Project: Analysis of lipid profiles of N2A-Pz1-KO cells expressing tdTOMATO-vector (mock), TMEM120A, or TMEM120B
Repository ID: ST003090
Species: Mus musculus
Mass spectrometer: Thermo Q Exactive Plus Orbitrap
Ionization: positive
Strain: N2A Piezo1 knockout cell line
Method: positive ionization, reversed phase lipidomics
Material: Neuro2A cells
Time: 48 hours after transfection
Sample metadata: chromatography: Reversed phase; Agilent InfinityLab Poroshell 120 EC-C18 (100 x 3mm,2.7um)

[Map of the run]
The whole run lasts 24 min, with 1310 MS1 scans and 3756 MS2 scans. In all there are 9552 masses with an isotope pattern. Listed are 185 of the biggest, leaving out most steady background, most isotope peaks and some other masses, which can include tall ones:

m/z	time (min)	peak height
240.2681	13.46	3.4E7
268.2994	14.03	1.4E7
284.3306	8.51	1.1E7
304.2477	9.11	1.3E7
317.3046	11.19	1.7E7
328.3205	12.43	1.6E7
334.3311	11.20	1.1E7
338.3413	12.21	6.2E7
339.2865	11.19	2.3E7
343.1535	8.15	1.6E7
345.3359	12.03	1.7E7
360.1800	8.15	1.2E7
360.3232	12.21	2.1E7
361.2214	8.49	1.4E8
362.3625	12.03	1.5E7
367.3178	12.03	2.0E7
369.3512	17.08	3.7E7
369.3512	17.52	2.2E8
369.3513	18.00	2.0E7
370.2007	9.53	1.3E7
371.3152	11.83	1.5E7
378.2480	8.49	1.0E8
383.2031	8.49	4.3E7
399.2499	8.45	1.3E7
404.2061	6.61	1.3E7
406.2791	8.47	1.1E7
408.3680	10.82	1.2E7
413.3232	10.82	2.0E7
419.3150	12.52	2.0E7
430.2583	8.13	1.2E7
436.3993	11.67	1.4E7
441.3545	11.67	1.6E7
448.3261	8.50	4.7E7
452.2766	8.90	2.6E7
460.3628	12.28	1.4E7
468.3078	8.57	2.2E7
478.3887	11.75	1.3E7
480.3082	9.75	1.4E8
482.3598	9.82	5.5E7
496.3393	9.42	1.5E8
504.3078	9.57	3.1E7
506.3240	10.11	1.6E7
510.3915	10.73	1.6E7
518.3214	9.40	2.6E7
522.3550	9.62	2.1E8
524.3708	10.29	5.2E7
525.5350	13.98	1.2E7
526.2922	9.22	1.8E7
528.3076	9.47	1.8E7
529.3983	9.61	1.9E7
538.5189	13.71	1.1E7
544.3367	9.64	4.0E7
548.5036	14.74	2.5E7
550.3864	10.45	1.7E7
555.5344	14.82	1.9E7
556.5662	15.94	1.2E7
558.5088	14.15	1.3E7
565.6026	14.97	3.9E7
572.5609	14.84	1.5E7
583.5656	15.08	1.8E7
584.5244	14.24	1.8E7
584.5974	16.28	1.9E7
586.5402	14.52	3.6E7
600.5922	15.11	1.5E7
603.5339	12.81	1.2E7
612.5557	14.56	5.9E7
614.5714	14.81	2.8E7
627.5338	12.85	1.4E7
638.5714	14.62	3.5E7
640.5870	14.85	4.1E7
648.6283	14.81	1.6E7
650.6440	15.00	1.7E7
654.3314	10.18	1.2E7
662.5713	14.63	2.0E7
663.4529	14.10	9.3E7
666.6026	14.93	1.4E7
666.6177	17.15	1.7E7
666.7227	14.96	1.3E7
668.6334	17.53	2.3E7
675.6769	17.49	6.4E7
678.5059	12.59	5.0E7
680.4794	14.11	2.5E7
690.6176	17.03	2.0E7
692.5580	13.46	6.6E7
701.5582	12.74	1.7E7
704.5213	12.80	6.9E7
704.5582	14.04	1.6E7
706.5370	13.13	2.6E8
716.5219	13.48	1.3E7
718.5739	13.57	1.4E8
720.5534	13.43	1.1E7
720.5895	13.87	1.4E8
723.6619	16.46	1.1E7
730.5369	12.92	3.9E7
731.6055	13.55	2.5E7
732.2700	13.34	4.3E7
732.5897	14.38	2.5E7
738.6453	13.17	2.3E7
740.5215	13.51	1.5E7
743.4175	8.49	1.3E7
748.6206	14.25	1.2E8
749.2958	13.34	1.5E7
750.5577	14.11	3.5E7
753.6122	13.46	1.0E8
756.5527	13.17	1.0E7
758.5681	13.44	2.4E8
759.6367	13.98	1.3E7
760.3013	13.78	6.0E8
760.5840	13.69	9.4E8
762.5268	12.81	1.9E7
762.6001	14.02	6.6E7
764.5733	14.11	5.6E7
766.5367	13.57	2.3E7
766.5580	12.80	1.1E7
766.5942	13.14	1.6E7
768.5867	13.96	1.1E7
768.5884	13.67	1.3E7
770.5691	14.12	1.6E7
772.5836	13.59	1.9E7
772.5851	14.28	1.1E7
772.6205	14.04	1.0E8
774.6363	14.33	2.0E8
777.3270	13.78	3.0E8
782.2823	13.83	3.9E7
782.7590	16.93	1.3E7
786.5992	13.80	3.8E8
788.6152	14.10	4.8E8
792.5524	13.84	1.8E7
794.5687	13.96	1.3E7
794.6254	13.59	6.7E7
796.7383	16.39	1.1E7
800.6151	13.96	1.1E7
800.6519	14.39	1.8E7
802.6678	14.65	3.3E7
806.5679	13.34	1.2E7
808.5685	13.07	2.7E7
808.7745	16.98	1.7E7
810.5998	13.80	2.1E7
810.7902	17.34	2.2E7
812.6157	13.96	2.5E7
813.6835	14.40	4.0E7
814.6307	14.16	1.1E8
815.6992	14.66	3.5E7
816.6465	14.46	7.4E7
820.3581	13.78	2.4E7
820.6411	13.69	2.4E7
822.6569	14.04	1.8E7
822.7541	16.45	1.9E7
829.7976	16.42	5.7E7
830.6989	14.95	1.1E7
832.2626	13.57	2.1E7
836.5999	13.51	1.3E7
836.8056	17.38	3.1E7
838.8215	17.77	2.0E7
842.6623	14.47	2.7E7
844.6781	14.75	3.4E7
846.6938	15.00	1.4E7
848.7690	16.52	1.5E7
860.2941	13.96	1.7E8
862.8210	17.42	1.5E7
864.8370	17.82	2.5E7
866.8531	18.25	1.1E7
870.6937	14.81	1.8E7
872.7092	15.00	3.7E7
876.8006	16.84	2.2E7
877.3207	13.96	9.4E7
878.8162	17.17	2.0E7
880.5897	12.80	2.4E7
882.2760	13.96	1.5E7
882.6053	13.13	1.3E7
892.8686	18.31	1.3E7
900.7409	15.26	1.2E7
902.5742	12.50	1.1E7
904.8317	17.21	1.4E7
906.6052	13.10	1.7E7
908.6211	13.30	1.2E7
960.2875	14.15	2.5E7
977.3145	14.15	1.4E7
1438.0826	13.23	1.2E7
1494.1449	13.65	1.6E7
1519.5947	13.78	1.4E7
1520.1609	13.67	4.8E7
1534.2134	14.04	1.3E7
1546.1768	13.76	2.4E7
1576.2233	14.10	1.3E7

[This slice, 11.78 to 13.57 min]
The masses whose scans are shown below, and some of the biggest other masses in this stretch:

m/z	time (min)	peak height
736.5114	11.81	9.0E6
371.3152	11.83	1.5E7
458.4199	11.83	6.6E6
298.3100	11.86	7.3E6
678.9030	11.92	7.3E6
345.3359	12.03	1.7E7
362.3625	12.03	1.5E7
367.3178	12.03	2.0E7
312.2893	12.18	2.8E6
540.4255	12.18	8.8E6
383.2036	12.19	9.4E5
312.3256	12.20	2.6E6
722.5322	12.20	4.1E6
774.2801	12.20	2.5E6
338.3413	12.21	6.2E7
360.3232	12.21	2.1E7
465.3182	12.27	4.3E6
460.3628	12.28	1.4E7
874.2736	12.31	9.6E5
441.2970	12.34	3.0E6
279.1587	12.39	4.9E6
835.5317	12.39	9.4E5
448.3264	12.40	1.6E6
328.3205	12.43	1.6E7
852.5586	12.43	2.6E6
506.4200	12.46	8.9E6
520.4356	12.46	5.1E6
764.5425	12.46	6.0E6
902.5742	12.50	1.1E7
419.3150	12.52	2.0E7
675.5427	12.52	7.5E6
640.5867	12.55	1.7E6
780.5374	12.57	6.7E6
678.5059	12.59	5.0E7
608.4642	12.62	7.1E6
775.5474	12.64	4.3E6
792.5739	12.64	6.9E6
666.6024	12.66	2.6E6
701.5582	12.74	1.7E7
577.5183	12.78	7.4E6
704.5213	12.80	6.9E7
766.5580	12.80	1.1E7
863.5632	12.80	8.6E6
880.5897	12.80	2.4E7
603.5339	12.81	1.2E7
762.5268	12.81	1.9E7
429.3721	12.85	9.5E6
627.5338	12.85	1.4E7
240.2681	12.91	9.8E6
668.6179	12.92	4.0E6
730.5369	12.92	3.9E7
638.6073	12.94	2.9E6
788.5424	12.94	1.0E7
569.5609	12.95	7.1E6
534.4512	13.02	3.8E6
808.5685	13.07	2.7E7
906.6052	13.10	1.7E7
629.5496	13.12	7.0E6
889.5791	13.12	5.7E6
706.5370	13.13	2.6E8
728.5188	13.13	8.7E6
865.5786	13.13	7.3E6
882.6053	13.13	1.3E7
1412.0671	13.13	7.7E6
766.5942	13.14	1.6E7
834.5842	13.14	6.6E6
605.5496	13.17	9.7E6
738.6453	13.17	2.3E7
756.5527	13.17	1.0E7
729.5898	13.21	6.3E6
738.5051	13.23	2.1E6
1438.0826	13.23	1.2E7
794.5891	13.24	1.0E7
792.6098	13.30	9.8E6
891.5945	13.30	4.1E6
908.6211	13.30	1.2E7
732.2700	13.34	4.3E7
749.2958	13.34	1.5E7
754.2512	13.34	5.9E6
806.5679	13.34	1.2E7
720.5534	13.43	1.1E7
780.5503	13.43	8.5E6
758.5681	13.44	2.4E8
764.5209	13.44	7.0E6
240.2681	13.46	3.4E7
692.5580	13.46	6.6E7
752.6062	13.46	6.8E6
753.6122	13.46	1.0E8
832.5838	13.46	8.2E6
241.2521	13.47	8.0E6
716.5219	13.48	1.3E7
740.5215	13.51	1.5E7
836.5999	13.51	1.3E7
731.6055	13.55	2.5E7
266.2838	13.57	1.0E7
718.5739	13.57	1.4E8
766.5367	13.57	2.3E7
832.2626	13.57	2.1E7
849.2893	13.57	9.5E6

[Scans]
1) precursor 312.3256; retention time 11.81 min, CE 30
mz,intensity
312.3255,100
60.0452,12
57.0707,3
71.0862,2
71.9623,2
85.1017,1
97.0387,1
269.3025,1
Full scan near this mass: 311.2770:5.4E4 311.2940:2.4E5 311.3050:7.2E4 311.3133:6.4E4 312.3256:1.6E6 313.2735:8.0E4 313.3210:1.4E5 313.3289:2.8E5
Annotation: [M+H]+ of C20H41NO; a weak lead is N-octadecylacetamide, CCCCCCCCCCCCCCCCCCNC(C)=O or something close to it. Estimated probability 0.68.
Annotated peaks: 57.0707 C4H9+ | 60.0452 C2H6NO+ | 71.0862 C5H11+ | 85.1017 C6H13+ | 312.3255 C20H42NO+ (precursor)

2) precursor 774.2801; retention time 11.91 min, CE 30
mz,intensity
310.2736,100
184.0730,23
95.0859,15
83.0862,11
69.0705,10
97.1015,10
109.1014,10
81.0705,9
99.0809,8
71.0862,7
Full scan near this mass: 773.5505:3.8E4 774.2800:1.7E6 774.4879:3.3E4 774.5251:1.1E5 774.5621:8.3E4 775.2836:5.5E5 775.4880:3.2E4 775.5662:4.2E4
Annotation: Low-mass fragments fit 109.1014 C8H13+, 99.0809 C6H11O+, 97.1015 C7H13+, 95.0859 C7H11+, 83.0862 C6H11+, 81.0705 C6H9+. No formula scored well. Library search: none.

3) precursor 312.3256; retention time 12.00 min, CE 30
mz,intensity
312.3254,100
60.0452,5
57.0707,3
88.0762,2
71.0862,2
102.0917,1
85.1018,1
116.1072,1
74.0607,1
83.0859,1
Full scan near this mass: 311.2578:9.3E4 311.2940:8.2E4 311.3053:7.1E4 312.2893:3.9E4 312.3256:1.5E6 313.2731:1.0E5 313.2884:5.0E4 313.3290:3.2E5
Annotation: C20H42NO+; most likely C20H41NO as [M+H]+. No structure assigned. Estimated probability 0.98.
Structure candidates for C20H41NO [M+H]+, most likely first: 3,7,11,15-tetramethylhexadecanamide, CC(C)CCCC(C)CCCC(C)CCCC(C)CC(N)=O: 0.18 | not listed: 0.82
Annotated peaks: 57.0707 C4H9+ | 60.0452 C2H6NO+ | 71.0862 C5H11+ | 74.0607 C3H8NO+ | 83.0859 C6H11+ | 85.1018 C6H13+ | 88.0762 C4H10NO+ | 102.0917 C5H12NO+ | 116.1072 C6H14NO+ | 312.3254 C20H42NO+ (precursor)

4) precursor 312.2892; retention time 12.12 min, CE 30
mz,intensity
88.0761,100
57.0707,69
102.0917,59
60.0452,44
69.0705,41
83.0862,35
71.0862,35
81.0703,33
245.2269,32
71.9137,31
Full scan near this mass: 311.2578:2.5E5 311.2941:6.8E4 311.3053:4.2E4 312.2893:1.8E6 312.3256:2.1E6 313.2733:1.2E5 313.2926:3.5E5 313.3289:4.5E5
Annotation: Composition C19H38NO2+; not identified further. Estimated probability 0.99.
Annotated peaks: 57.0707 C4H9+ | 69.0705 C5H9+ | 71.0862 C5H11+ | 81.0703 C6H9+ | 83.0862 C6H11+ | 245.2269 C18H29+

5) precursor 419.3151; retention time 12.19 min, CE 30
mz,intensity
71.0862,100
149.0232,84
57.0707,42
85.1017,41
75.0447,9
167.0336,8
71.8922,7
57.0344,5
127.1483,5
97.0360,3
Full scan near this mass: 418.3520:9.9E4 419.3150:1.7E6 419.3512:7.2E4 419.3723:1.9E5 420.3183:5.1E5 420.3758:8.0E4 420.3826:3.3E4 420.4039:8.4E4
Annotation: C26H43O4+; most likely C26H42O4 as [M+H]+. No structure assigned. Estimated probability 0.97. Likely class: Benzene and substituted derivatives.
Annotated peaks: 57.0344 C3H5O+ | 57.0707 C4H9+ | 71.0862 C5H11+ | 75.0447 C3H7O2+ | 85.1017 C6H13+ | 127.1483 C9H19+ | 149.0232 C8H5O3+ | 167.0336 C8H7O4+

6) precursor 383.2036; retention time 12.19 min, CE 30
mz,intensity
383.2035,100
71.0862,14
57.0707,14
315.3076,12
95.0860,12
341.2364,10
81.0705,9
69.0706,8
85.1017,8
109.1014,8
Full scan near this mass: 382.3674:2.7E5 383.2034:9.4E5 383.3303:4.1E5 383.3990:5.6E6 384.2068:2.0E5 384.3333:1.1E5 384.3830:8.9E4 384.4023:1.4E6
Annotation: [M+Na]+ of C18H32O7, probably Tributyl citrate, CCCCOC(=O)CC(O)(CC(=O)OCCCC)C(=O)OCCCC. Another ion of the same compound would help confirm this. Estimated probability 0.73. The spectrum may be mixed.
Annotated peaks: 57.0707 C4H9+ (piece *CCCC) | 69.0706 C5H9+ | 71.0862 C5H11+ | 81.0705 C6H9+ | 85.1017 C6H13+ | 95.0860 C7H11+ | 109.1014 C8H13+ | 383.2035 C18H32NaO7+ (precursor)

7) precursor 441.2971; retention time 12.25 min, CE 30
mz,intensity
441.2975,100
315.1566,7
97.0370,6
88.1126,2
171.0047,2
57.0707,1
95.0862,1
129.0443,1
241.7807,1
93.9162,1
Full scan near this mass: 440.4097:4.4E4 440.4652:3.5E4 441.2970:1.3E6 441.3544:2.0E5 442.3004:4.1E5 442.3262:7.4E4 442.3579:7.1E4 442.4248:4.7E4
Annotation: Composition C26H42NaO4+; not identified further. A better scan would help confirm this.

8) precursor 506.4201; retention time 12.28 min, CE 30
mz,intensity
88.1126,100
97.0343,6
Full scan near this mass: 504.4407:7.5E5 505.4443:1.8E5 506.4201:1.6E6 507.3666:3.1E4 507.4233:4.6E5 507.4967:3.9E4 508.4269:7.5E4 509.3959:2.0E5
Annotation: Low-mass fragments fit 88.1126 C5H14N+. Ranked ion formulas (unconfirmed): C31H56NO4+, score 0.91. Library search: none.

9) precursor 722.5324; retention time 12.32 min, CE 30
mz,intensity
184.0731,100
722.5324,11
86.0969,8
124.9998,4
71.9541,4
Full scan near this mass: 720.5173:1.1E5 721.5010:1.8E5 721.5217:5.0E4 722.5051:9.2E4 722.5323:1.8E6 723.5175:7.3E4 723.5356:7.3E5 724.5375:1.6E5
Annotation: Tentatively the lipid PC 30:0;O (C38H76NO9P, [M+H]+). Estimated probability 0.74.
Annotated peaks: 86.0969 C5H12N+ | 124.9998 C2H6O4P+ | 184.0731 C5H15NO4P+ | 722.5324 C38H77NO9P+ (precursor)

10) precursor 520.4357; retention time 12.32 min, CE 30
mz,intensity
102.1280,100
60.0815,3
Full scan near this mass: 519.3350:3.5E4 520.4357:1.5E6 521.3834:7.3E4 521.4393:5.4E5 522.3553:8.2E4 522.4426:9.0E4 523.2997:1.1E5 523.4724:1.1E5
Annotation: Low-mass fragments fit 102.1280 C6H16N+. Ranked ion formulas (unconfirmed): C32H58NO4+, score 0.70. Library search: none.

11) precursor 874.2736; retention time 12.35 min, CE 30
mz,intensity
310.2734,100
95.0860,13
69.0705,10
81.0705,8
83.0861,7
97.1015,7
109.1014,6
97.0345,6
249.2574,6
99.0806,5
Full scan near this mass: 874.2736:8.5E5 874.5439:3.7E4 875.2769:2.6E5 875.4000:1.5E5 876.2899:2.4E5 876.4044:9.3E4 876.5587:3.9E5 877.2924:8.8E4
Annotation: Low-mass fragments fit 109.1014 C8H13+, 99.0806 C6H11O+, 97.1015 C7H13+, 95.0860 C7H11+, 83.0861 C6H11+, 81.0705 C6H9+. No formula scored well. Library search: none.

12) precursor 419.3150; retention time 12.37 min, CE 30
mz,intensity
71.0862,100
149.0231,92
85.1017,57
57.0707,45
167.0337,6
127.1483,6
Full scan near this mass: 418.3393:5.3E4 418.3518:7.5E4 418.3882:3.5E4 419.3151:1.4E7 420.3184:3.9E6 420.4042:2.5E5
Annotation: C26H43O4+; most likely C26H42O4 as [M+H]+. No structure assigned. Estimated probability 0.98. Likely class: Benzene and substituted derivatives.
Annotated peaks: 57.0707 C4H9+ | 71.0862 C5H11+ | 85.1017 C6H13+ | 127.1483 C9H19+ | 149.0231 C8H5O3+ | 167.0337 C8H7O4+

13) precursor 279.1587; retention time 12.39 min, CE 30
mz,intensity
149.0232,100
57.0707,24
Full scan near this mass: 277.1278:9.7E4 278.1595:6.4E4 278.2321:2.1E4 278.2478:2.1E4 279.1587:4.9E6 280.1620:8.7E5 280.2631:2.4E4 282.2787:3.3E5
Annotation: C16H23O4+; most likely C16H22O4 as [M+H]+. No structure assigned. Estimated probability 1.00. Likely class: Benzene and substituted derivatives.
Annotated peaks: 57.0707 C4H9+ | 149.0232 C8H5O3+

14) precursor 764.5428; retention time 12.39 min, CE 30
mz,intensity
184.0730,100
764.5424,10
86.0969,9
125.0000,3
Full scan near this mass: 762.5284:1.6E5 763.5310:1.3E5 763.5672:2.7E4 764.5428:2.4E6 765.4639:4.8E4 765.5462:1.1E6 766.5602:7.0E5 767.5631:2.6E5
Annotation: Ion formula probably C40H79NO10P+. Estimated probability 0.59. Likely class: Glycerophospholipids.
Annotated peaks: 86.0969 C5H12N+ | 184.0730 C5H15NO4P+ | 764.5424 C40H79NO10P+ (precursor)

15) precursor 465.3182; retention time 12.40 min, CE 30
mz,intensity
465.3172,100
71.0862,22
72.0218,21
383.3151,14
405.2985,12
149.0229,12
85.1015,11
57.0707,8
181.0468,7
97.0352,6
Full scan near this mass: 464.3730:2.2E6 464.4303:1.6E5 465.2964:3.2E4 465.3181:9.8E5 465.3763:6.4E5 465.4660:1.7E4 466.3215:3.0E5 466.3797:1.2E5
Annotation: Ion formula probably C25H46NaO6+.
Annotated peaks: 57.0707 C4H9+ | 71.0862 C5H11+ | 85.1015 C6H13+ | 149.0229 C8H5O3+ | 181.0468 C7H10NaO4+ | 383.3151 C21H44NaO4+ | 405.2985 C23H42NaO4+ | 465.3172 C25H46NaO6+ (precursor)

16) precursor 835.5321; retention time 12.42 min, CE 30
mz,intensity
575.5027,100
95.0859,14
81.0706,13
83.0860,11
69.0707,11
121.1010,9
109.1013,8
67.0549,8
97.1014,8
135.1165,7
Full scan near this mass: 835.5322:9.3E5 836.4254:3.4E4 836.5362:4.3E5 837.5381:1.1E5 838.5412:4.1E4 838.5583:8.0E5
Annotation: Composition C43H80O13P+; not identified further.

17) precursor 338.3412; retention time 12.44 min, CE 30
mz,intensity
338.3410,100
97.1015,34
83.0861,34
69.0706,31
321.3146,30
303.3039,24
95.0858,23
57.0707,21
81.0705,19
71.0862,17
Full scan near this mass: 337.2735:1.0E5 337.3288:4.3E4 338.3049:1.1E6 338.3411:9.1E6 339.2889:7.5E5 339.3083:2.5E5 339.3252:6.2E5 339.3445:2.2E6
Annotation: Likely the lipid FA 22:1 amide (C22H43NO, [M+H]+). Estimated probability 0.85.
Annotated peaks: 57.0707 C4H9+ | 69.0706 C5H9+ | 71.0862 C5H11+ | 81.0705 C6H9+ | 83.0861 C6H11+ | 95.0858 C7H11+ | 97.1015 C7H13+ | 338.3410 C22H44NO+ (precursor)

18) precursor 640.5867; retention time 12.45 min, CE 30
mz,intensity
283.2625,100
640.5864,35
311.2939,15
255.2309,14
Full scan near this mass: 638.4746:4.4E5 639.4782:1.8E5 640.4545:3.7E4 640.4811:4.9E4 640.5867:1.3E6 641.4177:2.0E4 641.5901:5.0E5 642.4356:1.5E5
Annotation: Composition C39H78NO5+; not identified further.

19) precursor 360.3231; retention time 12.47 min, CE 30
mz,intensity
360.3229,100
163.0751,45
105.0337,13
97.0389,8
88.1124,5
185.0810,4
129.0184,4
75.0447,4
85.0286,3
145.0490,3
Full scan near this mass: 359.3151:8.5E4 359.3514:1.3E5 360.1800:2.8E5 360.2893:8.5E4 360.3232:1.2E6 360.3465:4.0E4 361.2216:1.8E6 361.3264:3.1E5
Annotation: Elutes with scan 17, and together they fit one molecule, C22H43NO, as [M+H]+ there and [M+Na]+ here. The ion is then C22H43NNaO+.

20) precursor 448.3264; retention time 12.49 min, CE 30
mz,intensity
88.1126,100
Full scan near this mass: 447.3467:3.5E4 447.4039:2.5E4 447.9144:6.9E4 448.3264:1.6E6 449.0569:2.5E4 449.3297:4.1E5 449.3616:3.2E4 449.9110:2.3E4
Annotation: Low-mass fragments fit 88.1126 C5H14N+. Ranked ion formulas (unconfirmed): C23H46NO7+, score 0.81. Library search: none.

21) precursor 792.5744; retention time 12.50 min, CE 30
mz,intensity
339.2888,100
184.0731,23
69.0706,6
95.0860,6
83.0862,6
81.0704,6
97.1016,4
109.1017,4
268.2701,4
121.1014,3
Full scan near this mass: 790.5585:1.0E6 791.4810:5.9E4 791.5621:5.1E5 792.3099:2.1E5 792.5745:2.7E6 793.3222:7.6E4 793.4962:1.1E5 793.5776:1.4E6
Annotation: Composition C42H83NO10P+; not identified further.

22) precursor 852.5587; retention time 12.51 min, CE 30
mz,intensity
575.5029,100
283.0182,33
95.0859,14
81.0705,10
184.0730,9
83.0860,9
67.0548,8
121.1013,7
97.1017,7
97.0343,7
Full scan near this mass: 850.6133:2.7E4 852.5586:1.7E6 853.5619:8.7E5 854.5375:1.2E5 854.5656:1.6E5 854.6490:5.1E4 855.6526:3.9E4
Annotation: Composition C43H83NO13P+; not identified further.

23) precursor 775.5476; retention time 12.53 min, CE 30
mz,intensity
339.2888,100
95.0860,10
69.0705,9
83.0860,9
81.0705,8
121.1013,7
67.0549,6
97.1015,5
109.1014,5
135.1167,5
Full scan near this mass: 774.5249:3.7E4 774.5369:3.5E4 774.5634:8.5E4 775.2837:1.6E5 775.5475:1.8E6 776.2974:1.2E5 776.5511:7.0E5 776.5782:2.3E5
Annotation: Ion formula probably C42H80O10P+.

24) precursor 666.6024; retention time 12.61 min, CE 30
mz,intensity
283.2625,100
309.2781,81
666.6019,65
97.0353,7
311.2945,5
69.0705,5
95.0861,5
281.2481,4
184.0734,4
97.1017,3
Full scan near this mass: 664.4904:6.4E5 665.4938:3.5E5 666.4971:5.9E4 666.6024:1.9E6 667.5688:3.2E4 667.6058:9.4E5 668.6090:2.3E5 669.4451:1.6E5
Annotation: Composition C41H80NO5+; not identified further.

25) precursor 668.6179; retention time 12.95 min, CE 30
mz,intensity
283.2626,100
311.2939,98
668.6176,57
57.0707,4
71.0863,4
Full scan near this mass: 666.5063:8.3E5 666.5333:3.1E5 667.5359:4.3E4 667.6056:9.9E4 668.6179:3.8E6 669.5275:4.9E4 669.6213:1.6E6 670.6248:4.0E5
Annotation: Composition C41H82NO5+; not identified further.

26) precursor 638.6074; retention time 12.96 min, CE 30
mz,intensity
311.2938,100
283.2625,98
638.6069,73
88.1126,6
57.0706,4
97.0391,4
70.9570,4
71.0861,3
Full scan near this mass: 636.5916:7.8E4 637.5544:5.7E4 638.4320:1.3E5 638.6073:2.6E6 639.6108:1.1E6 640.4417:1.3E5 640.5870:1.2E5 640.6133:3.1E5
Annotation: Composition C40H80NO4+; not identified further.

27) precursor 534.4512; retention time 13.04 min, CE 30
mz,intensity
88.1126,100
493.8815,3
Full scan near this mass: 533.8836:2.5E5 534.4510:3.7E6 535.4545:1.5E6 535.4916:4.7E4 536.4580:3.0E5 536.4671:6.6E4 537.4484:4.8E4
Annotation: Low-mass fragments fit 88.1126 C5H14N+. Ranked ion formulas (unconfirmed): C33H60NO4+, score 0.87. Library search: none.

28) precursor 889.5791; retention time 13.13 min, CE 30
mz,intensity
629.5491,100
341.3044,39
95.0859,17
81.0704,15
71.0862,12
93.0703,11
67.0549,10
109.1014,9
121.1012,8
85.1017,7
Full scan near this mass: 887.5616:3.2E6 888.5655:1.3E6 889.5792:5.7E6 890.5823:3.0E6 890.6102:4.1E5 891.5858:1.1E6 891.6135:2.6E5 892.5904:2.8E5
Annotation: Composition C47H86O13P+; not identified further.

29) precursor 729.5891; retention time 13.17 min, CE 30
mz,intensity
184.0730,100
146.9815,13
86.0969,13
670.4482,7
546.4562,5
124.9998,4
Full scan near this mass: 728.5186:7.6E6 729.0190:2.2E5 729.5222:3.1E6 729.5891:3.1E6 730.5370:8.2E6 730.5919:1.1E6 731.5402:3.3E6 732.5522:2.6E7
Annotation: C41H82N2O6P+; most likely C41H81N2O6P as [M+H]+. No structure assigned. Estimated probability 0.96. Likely class: Sphingolipids. The spectrum may be mixed.
Annotated peaks: 86.0969 C5H12N+ | 124.9998 C2H6O4P+ | 184.0730 C5H15NO4P+

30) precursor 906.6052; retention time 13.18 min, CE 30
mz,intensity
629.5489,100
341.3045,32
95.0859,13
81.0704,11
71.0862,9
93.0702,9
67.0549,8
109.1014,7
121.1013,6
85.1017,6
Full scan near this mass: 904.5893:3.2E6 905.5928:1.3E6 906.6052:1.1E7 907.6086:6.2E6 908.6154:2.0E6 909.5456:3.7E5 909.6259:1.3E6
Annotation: [M+NH4]+ of PI 38:3, C47H85O13P (rule-based lipid annotation).
Annotated peaks: 67.0549 C5H7+ | 71.0862 C5H11+ | 81.0704 C6H9+ | 85.1017 C6H13+ | 93.0702 C7H9+ | 95.0859 C7H11+ | 109.1014 C8H13+ | 121.1013 C9H13+

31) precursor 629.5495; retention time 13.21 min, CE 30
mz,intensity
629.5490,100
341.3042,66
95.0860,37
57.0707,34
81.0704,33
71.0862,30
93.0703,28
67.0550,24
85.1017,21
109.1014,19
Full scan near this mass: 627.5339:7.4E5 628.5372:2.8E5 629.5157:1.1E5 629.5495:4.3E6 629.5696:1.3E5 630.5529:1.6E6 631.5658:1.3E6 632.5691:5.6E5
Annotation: Ion formula probably C41H73O4+. Estimated probability 0.74.
Annotated peaks: 57.0707 C4H9+ | 67.0550 C5H7+ | 71.0862 C5H11+ | 81.0704 C6H9+ | 85.1017 C6H13+ | 93.0703 C7H9+ | 95.0860 C7H11+ | 109.1014 C8H13+ | 629.5490 C41H73O4+ (precursor)

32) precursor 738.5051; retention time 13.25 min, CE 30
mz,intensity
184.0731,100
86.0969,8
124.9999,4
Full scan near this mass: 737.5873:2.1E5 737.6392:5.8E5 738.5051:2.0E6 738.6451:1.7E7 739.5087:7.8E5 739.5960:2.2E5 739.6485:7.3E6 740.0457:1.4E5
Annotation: Ion formula probably C39H74NNaO8P+. Estimated probability 0.87. Likely class: Glycerophospholipids. Another ion of the same compound would help confirm this. The spectrum may be mixed.
Annotated peaks: 86.0969 C5H12N+

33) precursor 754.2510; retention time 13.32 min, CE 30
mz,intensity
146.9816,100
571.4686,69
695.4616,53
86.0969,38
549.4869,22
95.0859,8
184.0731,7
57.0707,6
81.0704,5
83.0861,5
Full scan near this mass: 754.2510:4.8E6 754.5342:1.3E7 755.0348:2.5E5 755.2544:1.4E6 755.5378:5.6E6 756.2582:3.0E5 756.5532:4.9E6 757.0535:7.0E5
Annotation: Low-mass fragments fit 95.0859 C7H11+, 86.0969 C5H12N+, 83.0861 C6H11+, 81.0704 C6H9+. No formula scored well. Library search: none. The spectrum may be mixed.

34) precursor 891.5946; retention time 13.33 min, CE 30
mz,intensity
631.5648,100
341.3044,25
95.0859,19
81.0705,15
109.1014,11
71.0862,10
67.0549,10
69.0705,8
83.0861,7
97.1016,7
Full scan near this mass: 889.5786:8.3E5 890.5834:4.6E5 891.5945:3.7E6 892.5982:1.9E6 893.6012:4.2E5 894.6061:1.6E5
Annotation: Composition C47H88O13P+; not identified further.

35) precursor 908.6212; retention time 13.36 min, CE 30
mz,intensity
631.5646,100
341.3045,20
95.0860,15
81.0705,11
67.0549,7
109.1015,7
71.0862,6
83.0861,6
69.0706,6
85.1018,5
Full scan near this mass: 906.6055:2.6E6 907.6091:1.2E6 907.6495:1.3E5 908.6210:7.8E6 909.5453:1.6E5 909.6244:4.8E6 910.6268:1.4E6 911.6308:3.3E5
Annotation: phosphatidylinositol; PI 38:2; C47H87O13P; [M+NH4]+.
Annotated peaks: 67.0549 C5H7+ | 69.0706 C5H9+ | 71.0862 C5H11+ | 81.0705 C6H9+ | 83.0861 C6H11+ | 85.1018 C6H13+ | 95.0860 C7H11+ | 109.1015 C8H13+

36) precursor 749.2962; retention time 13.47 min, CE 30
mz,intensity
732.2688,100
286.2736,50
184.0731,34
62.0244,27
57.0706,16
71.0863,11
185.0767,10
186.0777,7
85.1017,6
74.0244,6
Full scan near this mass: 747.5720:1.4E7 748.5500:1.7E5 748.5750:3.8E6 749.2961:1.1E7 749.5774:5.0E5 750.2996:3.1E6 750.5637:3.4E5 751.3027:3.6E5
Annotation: Low-mass fragments fit 85.1017 C6H13+. No formula scored well. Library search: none.

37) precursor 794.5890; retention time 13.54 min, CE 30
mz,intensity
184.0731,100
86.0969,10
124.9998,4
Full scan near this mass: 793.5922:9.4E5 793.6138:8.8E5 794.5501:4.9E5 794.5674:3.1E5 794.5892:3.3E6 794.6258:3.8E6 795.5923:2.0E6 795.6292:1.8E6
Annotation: C42H85NO10P+; most likely C42H84NO10P as [M+H]+. No structure assigned. Estimated probability 0.77. Likely class: Glycerophospholipids. The spectrum may be mixed.
Annotated peaks: 86.0969 C5H12N+ | 184.0731 C5H15NO4P+

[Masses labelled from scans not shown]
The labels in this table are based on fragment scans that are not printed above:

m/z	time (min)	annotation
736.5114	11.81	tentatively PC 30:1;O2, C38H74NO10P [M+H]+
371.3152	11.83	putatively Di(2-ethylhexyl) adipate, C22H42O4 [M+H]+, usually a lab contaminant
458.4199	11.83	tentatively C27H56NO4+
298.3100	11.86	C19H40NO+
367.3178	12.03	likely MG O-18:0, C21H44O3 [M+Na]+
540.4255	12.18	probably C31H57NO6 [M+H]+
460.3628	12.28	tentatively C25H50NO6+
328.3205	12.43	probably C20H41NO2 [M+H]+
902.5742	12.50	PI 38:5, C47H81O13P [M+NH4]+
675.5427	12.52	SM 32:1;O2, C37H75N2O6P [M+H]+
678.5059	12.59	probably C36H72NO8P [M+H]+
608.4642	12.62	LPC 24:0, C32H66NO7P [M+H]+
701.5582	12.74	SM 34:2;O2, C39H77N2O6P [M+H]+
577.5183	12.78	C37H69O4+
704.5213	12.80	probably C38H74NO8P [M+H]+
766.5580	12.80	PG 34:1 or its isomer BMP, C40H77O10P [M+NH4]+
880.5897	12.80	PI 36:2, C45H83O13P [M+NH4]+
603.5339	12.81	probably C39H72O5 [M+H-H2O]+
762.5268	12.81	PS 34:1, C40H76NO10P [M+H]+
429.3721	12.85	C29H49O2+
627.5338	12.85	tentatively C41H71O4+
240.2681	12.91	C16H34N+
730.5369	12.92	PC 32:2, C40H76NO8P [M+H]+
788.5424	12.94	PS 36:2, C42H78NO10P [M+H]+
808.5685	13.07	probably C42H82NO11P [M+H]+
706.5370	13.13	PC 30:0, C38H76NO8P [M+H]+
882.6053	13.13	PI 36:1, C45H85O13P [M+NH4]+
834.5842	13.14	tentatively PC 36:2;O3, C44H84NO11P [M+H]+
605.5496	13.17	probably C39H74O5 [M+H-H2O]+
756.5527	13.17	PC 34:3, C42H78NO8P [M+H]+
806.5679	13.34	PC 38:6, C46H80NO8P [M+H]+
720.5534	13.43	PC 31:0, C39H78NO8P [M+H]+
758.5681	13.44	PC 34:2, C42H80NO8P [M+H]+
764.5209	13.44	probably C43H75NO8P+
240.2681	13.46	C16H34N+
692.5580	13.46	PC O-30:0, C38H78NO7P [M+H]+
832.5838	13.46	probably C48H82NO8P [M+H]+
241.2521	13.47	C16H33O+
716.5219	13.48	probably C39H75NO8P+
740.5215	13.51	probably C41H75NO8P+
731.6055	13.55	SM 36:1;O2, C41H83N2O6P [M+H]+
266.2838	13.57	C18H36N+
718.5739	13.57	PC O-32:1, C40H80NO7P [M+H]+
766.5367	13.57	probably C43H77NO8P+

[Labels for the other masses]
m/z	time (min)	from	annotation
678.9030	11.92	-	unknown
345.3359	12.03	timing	probably [M+H]+ of the molecule that gives 367.3178 (likely MG O-18:0)
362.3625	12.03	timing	probably [M+NH4]+ of the molecule that gives 367.3178 (likely MG O-18:0)
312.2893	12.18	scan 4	C19H38NO2+
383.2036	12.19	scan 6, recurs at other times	likely Tributyl citrate, C18H32O7 [M+Na]+ (the spectrum may be mixed), usually a lab contaminant (perhaps background, or a peak's tail)
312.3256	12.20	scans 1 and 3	tentatively N-octadecylacetamide or an isomer, C20H41NO [M+H]+
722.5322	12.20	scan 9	tentatively PC 30:0;O, C38H76NO9P [M+H]+
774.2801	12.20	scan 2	unknown
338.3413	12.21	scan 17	likely FA 22:1 amide, C22H43NO [M+H]+, usually a lab contaminant
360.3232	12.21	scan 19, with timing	probably [M+Na]+ of the molecule that gives 338.3413 (likely FA 22:1 amide), usually a lab contaminant
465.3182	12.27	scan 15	tentatively C25H46NaO6+
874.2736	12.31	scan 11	unknown
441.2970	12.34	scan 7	probably C26H42NaO4+
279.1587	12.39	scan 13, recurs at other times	probably C16H22O4 [M+H]+ (perhaps background, or a peak's tail)
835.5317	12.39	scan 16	probably C43H80O13P+
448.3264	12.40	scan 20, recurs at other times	unknown (perhaps background, or a peak's tail)
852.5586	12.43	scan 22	probably C43H83NO13P+
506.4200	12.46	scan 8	unknown
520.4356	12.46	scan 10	unknown
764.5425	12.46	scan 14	tentatively C40H79NO10P+
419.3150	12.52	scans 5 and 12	probably C26H42O4 [M+H]+
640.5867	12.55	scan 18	probably C39H78NO5+
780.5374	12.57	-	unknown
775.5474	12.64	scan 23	tentatively C42H80O10P+
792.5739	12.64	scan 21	probably C42H83NO10P+
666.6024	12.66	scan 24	probably C41H80NO5+
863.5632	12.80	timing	probably [M+H]+ of the molecule that gives 880.5897 (PI 36:2)
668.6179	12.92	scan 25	probably C41H82NO5+
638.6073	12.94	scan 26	probably C40H80NO4+
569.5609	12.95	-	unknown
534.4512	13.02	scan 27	unknown
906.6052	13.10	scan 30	PI 38:3, C47H85O13P [M+NH4]+
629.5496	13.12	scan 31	tentatively C41H73O4+
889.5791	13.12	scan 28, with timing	probably [M+H]+ of the molecule that gives 906.6052 (PI 38:3)
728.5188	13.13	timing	probably [M+Na]+ of the molecule that gives 706.5370 (PC 30:0)
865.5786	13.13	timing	probably [M+H]+ of the molecule that gives 882.6053 (PI 36:1)
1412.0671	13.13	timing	probably [2M+H]+ of the molecule that gives 706.5370 (PC 30:0)
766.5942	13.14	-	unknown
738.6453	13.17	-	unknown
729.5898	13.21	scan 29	probably C41H81N2O6P [M+H]+ (the spectrum may be mixed)
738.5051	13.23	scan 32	tentatively C39H74NNaO8P+ (the spectrum may be mixed)
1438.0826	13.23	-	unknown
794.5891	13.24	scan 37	probably C42H84NO10P [M+H]+ (the spectrum may be mixed)
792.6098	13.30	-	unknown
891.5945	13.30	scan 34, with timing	probably [M+H]+ of the molecule that gives 908.6211 (PI 38:2)
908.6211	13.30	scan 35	PI 38:2, C47H87O13P [M+NH4]+
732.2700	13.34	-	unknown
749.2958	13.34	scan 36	unknown
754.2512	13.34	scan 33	unknown
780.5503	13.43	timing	probably [M+Na]+ of the molecule that gives 758.5681 (PC 34:2)
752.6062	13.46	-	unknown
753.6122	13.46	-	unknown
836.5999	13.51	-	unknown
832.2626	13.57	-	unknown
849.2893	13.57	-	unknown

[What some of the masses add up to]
- At 12.03 min, 3 masses probably come from one molecule, likely MG O-18:0 (C21H44O3): 367.3178 [M+Na]+, 345.3359 [M+H]+ and 362.3625 [M+NH4]+.
- At 12.21 min, 2 masses probably come from one molecule, likely FA 22:1 amide (C22H43NO), usually a lab contaminant: 338.3413 [M+H]+ and 360.3232 [M+Na]+.
- At 12.80 min, 2 masses probably come from one molecule, PI 36:2 (C45H83O13P): 880.5897 [M+NH4]+ and 863.5632 [M+H]+.
- At 13.10 min, 2 masses probably come from one molecule, PI 38:3 (C47H85O13P): 906.6052 [M+NH4]+ and 889.5791 [M+H]+.
- At 13.13 min, 3 masses probably come from one molecule, PC 30:0 (C38H76NO8P): 706.5370 [M+H]+, 728.5188 [M+Na]+ and 1412.0671 [2M+H]+.
- At 13.13 min, 2 masses probably come from one molecule, PI 36:1 (C45H85O13P): 882.6053 [M+NH4]+ and 865.5786 [M+H]+.
- At 13.30 min, 2 masses probably come from one molecule, PI 38:2 (C47H87O13P): 908.6211 [M+NH4]+ and 891.5945 [M+H]+.
- At 13.44 min, 2 masses probably come from one molecule, PC 34:2 (C42H80NO8P): 758.5681 [M+H]+ and 780.5503 [M+Na]+.